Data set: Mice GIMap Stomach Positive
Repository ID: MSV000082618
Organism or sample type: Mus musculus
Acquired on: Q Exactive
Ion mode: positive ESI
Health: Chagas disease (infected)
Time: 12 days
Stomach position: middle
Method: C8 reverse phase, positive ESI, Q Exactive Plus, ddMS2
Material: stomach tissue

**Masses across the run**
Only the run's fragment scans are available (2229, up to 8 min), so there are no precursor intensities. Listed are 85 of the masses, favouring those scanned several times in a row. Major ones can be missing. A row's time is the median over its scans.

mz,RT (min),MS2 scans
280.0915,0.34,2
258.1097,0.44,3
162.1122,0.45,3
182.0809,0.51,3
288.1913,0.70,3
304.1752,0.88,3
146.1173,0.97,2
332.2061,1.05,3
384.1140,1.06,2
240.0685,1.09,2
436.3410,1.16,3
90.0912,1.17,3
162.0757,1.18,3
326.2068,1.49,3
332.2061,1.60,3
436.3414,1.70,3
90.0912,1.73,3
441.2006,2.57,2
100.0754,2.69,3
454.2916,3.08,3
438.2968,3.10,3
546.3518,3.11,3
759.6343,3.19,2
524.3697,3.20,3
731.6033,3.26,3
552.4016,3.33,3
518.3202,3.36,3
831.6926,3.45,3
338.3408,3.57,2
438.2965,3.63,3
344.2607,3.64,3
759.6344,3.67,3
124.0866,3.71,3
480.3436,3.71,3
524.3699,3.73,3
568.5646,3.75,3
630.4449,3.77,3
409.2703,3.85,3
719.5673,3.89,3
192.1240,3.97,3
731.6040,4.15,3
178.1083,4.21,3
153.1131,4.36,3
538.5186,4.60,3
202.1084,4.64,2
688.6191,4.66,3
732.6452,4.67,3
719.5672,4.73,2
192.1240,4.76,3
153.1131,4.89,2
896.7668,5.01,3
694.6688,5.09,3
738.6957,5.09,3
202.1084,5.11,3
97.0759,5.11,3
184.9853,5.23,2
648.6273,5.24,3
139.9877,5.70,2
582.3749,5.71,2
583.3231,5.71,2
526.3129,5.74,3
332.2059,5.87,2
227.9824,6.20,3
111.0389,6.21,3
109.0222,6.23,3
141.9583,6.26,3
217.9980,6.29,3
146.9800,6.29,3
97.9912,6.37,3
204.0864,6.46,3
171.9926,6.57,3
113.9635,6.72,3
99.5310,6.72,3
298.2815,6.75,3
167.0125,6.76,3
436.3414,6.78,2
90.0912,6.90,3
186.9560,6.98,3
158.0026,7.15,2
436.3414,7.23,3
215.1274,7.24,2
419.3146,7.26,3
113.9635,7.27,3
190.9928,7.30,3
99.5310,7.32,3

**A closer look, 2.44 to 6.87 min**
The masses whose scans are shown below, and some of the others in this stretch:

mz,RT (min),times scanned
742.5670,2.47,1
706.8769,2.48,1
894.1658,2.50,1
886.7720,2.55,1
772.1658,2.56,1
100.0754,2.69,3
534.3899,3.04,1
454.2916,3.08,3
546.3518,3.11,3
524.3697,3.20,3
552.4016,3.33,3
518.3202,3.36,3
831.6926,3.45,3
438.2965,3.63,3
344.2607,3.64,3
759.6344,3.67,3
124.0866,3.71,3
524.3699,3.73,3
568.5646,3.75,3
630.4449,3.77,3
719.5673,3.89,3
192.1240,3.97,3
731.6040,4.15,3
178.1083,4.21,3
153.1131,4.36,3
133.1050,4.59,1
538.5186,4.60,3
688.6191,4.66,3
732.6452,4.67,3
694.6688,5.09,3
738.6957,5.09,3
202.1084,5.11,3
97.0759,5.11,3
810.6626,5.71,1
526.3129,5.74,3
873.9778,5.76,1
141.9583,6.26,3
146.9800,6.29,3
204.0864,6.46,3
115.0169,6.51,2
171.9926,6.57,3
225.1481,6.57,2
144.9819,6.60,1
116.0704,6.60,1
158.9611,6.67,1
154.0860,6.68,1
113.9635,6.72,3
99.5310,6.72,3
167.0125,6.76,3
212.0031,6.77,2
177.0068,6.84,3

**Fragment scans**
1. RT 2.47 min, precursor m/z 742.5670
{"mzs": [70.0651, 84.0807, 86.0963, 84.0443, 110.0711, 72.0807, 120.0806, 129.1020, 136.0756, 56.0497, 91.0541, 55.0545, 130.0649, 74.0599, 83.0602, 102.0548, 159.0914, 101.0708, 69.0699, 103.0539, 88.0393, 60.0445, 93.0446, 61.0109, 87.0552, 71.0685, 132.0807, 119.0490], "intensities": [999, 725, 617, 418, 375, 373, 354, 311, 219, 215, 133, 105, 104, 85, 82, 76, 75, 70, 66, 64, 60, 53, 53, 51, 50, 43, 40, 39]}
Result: Low-mass fragments fit 159.0914 C10H11N2+, 136.0756 C8H10NO+, 130.0649 C9H8N+, 129.1020 C6H13N2O+, 120.0806 C8H10N+, 110.0711 C5H8N3+, 103.0539 C8H7+, 102.0548 C4H8NO2+, 101.0708 C4H9N2O+, 93.0446 C5H5N2+, 91.0541 C7H7+, 88.0393 C3H6NO2+, 86.0963 C5H12N+, 84.0807 C5H10N+, 84.0443 C4H6NO+, 83.0602 C4H7N2+, 74.0599 C3H8NO+, 72.0807 C4H10N+, 70.0651 C4H8N+, 69.0699 C5H9+, 60.0445 C2H6NO+, 56.0497 C3H6N+, 55.0545 C4H7+. Commonly read as 136.0756 (tyrosine immonium), 120.0806 (phenylalanine immonium), 110.0711 (histidine immonium), though other structures fit. Ranked ion formulas (unconfirmed): C39H76N5O8+ 0.11. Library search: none.

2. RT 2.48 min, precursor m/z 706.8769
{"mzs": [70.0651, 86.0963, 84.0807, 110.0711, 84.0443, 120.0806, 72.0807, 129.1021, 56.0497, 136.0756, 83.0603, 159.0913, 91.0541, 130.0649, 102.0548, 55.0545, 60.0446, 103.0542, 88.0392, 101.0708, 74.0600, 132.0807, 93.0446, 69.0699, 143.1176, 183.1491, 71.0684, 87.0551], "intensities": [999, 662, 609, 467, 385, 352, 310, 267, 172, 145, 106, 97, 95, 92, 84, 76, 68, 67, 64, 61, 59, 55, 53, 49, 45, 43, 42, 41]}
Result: Low-mass fragments fit 159.0913 C10H11N2+, 136.0756 C8H10NO+, 132.0807 C9H10N+, 130.0649 C9H8N+, 129.1021 C6H13N2O+, 120.0806 C8H10N+, 110.0711 C5H8N3+, 103.0542 C8H7+, 102.0548 C4H8NO2+, 101.0708 C4H9N2O+, 93.0446 C5H5N2+, 91.0541 C7H7+, 88.0392 C3H6NO2+, 86.0963 C5H12N+, 84.0807 C5H10N+, 84.0443 C4H6NO+, 83.0603 C4H7N2+, 74.0600 C3H8NO+, 72.0807 C4H10N+, 70.0651 C4H8N+, 60.0446 C2H6NO+, 56.0497 C3H6N+, 55.0545 C4H7+. Commonly read as 120.0806 (phenylalanine immonium), 110.0711 (histidine immonium), 86.0963 (leucine or isoleucine immonium), though other structures fit. Formula: undetermined. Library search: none.

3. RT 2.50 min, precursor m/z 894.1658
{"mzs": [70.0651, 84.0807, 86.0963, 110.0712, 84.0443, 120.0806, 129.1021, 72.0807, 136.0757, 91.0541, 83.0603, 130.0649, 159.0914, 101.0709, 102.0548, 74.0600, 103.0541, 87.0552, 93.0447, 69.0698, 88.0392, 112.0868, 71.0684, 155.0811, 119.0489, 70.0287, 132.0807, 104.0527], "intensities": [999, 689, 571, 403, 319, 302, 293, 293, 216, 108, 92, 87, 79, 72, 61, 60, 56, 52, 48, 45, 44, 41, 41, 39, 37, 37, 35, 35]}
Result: Low-mass fragments fit 159.0914 C10H11N2+, 136.0757 C8H10NO+, 130.0649 C9H8N+, 129.1021 C6H13N2O+, 120.0806 C8H10N+, 110.0712 C5H8N3+, 103.0541 C8H7+, 102.0548 C4H8NO2+, 101.0709 C4H9N2O+, 91.0541 C7H7+, 87.0552 C3H7N2O+, 86.0963 C5H12N+, 84.0807 C5H10N+, 84.0443 C4H6NO+, 83.0603 C4H7N2+, 74.0600 C3H8NO+, 72.0807 C4H10N+, 70.0651 C4H8N+. Commonly read as 136.0757 (tyrosine immonium), 120.0806 (phenylalanine immonium), 110.0712 (histidine immonium), though other structures fit. Formula: undetermined. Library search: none.

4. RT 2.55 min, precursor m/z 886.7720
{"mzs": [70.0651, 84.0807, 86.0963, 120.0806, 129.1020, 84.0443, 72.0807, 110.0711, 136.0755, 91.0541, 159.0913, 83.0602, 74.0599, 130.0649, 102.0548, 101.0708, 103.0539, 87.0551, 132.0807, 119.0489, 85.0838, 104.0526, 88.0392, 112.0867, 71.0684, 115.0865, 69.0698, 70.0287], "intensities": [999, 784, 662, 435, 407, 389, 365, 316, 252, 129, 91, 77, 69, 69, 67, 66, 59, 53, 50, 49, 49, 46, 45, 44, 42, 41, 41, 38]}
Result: Low-mass fragments fit 159.0913 C10H11N2+, 136.0755 C8H10NO+, 130.0649 C9H8N+, 129.1020 C6H13N2O+, 120.0806 C8H10N+, 110.0711 C5H8N3+, 103.0539 C8H7+, 102.0548 C4H8NO2+, 101.0708 C4H9N2O+, 91.0541 C7H7+, 87.0551 C3H7N2O+, 86.0963 C5H12N+, 84.0807 C5H10N+, 84.0443 C4H6NO+, 83.0602 C4H7N2+, 74.0599 C3H8NO+, 72.0807 C4H10N+, 70.0651 C4H8N+. Commonly read as 136.0755 (tyrosine immonium), 120.0806 (phenylalanine immonium), 110.0711 (histidine immonium), though other structures fit. Formula: undetermined. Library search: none.

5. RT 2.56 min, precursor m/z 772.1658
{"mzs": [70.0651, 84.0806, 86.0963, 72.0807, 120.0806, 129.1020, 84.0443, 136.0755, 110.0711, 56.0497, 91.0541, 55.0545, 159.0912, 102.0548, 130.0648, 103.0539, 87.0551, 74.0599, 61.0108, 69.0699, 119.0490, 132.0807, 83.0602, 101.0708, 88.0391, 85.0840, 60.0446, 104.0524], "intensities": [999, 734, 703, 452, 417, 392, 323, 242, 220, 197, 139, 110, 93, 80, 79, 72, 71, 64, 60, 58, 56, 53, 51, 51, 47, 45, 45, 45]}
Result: Low-mass fragments fit 159.0912 C10H11N2+, 136.0755 C8H10NO+, 132.0807 C9H10N+, 130.0648 C9H8N+, 129.1020 C6H13N2O+, 120.0806 C8H10N+, 110.0711 C5H8N3+, 103.0539 C8H7+, 102.0548 C4H8NO2+, 101.0708 C4H9N2O+, 91.0541 C7H7+, 87.0551 C3H7N2O+, 86.0963 C5H12N+, 84.0806 C5H10N+, 84.0443 C4H6NO+, 83.0602 C4H7N2+, 74.0599 C3H8NO+, 72.0807 C4H10N+, 70.0651 C4H8N+, 69.0699 C5H9+, 56.0497 C3H6N+, 55.0545 C4H7+. Commonly read as 136.0755 (tyrosine immonium), 120.0806 (phenylalanine immonium), 110.0711 (histidine immonium), though other structures fit. Formula: undetermined. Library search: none.

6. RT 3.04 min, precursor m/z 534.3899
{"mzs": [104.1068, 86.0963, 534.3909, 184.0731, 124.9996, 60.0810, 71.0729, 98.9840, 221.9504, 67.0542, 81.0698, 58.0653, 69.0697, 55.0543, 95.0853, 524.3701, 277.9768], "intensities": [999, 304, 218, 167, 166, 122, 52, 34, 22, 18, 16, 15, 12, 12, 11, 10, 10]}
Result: Likely the lipid LPC O-20:2 (C28H56NO6P, [M+H]+). Confidence 0.84.
Assigned peaks:
60.0810 C3H10N+
86.0963 C5H12N+
104.1068 C5H14NO+
124.9996 C2H6O4P+
184.0731 C5H15NO4P+
534.3909 C28H57NO6P+ (precursor)

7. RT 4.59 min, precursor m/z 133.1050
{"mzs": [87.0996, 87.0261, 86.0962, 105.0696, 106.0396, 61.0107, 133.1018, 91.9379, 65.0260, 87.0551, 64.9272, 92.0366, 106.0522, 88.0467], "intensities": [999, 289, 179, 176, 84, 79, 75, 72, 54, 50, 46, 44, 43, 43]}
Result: Neutral losses: CH2O2 to 87.0996. Formula: undetermined. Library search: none.

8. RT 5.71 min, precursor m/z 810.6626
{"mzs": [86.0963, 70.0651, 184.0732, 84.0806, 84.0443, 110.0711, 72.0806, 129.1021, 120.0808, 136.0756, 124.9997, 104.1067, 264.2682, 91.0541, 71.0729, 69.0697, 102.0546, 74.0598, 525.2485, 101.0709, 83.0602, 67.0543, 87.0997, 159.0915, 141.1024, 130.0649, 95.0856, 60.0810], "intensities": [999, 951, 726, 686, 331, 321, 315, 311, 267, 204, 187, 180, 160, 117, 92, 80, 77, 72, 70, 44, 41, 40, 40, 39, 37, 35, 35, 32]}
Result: Low-mass fragments fit 136.0756 C8H10NO+, 129.1021 C6H13N2O+, 120.0808 C8H10N+, 110.0711 C5H8N3+, 104.1067 C5H14NO+, 102.0546 C4H8NO2+, 91.0541 C7H7+, 86.0963 C5H12N+, 84.0806 C5H10N+, 84.0443 C4H6NO+, 74.0598 C3H8NO+, 72.0806 C4H10N+, 70.0651 C4H8N+, 69.0697 C5H9+. Commonly read as 136.0756 (tyrosine immonium), 120.0808 (phenylalanine immonium), 110.0711 (histidine immonium), though other structures fit. Formula: undetermined. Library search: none.

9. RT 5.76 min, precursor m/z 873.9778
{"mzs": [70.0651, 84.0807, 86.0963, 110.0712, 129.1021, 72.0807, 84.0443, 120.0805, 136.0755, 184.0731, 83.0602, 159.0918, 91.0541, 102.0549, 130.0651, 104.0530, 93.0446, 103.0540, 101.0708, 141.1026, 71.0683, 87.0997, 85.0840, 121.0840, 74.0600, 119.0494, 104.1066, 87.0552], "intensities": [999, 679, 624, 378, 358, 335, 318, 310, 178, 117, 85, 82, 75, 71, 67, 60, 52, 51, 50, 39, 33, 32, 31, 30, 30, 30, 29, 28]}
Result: Low-mass fragments fit 159.0918 C10H11N2+, 136.0755 C8H10NO+, 130.0651 C9H8N+, 129.1021 C6H13N2O+, 120.0805 C8H10N+, 110.0712 C5H8N3+, 103.0540 C8H7+, 102.0549 C4H8NO2+, 101.0708 C4H9N2O+, 93.0446 C5H5N2+, 91.0541 C7H7+, 86.0963 C5H12N+, 84.0807 C5H10N+, 84.0443 C4H6NO+, 83.0602 C4H7N2+, 72.0807 C4H10N+, 70.0651 C4H8N+. Commonly read as 136.0755 (tyrosine immonium), 120.0805 (phenylalanine immonium), 110.0712 (histidine immonium), though other structures fit. Formula: undetermined. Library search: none.

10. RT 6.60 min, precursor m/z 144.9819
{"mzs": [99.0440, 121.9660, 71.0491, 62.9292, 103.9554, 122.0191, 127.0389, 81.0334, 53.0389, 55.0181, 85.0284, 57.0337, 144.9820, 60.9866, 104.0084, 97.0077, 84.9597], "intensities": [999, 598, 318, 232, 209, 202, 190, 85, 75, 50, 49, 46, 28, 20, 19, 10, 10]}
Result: Formula: undetermined. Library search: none.

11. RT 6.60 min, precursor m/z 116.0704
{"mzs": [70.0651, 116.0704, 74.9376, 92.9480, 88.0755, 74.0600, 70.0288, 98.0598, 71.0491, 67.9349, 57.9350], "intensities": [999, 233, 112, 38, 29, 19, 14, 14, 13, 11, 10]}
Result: Likely Proline, O=C(O)C1CCCN1 (C5H9NO2, [M+H]+). Confidence 0.78. Likely class: Carboxylic acids and derivatives.
Assigned peaks:
70.0651 C4H8N+ pyrrolinium (proline/pyrrolidine immonium)
116.0704 C5H10NO2+ (precursor)
Structure candidates for C5H9NO2 [M+H]+, most likely first:
Proline, O=C(O)C1CCCN1: 78%
2-(prop-1-enylamino)acetic acid, CC=CNCC(=O)O: 3%
none of these: 19%

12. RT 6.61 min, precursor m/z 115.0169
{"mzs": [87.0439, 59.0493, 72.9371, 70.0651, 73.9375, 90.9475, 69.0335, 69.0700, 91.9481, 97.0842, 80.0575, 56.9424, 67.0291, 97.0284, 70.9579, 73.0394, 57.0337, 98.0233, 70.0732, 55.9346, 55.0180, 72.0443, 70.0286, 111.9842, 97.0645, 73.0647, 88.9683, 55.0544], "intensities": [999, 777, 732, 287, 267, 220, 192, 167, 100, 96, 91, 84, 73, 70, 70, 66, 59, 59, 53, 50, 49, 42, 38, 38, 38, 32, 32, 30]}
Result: Formula: undetermined. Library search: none.

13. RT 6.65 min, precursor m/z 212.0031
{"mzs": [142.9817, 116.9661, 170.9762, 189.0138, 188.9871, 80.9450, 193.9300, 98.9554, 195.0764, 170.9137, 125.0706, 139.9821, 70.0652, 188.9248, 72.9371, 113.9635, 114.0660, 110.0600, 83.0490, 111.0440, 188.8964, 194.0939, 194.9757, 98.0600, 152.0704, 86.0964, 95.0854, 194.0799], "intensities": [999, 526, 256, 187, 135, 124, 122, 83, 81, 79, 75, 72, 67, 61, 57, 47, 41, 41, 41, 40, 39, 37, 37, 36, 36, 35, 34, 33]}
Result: Formula: undetermined. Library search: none.

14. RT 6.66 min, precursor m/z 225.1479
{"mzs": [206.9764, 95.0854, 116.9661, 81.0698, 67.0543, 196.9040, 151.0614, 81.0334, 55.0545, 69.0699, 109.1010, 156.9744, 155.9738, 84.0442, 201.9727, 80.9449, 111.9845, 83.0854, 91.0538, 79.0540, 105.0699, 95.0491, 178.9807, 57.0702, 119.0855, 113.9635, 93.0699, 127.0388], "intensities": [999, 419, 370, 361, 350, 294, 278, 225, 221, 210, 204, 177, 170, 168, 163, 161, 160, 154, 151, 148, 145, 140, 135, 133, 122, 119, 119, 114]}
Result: Composition C13H21O3+; not identified further. This ion alone may not settle the call. Confidence 0.97.
Assigned peaks:
55.0545 C4H7+ (loss of C9H14O3)
57.0702 C4H9+ (loss of C9H12O3)
67.0543 C5H7+ (loss of C8H14O3)
69.0699 C5H9+ (loss of C8H12O3)
79.0540 C6H7+ (loss of C7H14O3)
81.0334 C5H5O+ (loss of C8H16O2)
81.0698 C6H9+ (loss of C7H12O3)
83.0854 C6H11+ (loss of C7H10O3)
91.0538 C7H7+ (loss of C6H14O3)
93.0699 C7H9+ (loss of C6H12O3)
95.0491 C6H7O+ (loss of C7H14O2)
95.0854 C7H11+ (loss of C6H10O3)
105.0699 C8H9+ (loss of C5H12O3)
109.1010 C8H13+ (loss of C5H8O3)
119.0855 C9H11+ (loss of C4H10O3)
127.0388 C6H7O3+ (loss of C7H14)

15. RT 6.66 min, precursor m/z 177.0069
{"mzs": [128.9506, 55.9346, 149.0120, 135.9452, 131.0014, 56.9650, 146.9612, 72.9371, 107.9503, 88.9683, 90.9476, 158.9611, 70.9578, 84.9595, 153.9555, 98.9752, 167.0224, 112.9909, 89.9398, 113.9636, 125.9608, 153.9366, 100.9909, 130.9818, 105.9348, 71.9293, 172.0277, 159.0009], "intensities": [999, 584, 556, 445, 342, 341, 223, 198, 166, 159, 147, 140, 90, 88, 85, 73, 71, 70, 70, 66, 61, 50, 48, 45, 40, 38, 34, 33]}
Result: Likely inorganic or metal-containing ion. Confidence 0.80.

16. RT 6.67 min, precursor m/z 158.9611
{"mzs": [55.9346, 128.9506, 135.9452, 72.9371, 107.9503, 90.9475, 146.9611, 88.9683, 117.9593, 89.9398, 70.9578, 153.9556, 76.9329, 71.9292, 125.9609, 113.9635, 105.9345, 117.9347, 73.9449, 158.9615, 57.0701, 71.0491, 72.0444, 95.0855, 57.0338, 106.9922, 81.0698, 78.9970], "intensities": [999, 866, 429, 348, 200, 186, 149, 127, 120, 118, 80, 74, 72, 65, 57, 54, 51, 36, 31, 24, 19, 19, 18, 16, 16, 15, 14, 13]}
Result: Likely inorganic or metal-containing ion. Confidence 0.80.

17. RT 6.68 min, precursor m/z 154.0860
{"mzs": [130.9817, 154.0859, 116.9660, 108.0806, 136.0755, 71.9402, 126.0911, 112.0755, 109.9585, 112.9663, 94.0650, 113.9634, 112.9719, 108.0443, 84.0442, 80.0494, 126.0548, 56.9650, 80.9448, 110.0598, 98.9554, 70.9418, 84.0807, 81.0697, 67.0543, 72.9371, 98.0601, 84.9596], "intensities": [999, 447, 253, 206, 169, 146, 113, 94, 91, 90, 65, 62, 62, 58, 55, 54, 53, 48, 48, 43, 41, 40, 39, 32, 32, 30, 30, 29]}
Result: Composition C8H12NO2+; not identified further. Some main peaks are unassigned, so the spectrum may be mixed.

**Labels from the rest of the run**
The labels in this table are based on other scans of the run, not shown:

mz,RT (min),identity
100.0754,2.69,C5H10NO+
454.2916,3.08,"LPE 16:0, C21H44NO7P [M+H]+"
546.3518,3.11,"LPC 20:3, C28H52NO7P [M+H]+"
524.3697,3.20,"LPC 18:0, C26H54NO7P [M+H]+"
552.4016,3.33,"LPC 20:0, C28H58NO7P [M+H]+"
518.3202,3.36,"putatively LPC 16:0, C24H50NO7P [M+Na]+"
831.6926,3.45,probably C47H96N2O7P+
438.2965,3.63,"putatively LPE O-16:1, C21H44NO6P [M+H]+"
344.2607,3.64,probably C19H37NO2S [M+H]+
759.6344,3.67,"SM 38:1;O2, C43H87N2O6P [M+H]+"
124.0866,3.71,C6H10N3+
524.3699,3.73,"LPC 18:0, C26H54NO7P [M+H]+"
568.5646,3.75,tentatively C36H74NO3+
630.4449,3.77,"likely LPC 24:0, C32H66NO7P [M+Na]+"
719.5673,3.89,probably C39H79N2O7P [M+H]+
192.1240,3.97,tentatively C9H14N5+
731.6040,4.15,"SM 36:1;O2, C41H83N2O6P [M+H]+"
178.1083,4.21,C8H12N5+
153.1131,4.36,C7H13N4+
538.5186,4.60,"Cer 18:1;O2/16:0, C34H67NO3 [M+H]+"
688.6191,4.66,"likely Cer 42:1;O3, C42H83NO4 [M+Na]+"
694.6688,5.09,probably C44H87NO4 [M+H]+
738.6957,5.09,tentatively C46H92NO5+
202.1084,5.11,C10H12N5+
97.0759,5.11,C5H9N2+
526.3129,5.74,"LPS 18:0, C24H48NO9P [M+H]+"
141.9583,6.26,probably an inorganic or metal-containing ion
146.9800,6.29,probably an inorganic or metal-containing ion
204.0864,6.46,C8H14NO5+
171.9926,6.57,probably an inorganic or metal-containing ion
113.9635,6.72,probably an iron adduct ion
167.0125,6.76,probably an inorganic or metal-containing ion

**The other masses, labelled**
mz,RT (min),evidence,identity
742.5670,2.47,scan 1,not assigned
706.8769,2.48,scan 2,not assigned
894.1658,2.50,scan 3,not assigned
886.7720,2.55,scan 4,not assigned
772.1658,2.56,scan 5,not assigned
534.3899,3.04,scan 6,"likely LPC O-20:2, C28H56NO6P [M+H]+"
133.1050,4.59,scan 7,not assigned
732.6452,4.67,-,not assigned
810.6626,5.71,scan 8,not assigned
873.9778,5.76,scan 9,not assigned
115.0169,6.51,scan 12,not assigned
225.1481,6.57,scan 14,probably C13H21O3+
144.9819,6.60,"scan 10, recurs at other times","not assigned (perhaps background, or a peak's tail)"
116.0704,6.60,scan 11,"likely Proline, C5H9NO2 [M+H]+"
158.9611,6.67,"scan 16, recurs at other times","probably an inorganic or metal-containing ion (perhaps background, or a peak's tail)"
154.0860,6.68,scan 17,probably C8H12NO2+ (the spectrum may be mixed)
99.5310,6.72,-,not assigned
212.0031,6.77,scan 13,not assigned
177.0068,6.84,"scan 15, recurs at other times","probably an inorganic or metal-containing ion (perhaps background, or a peak's tail)"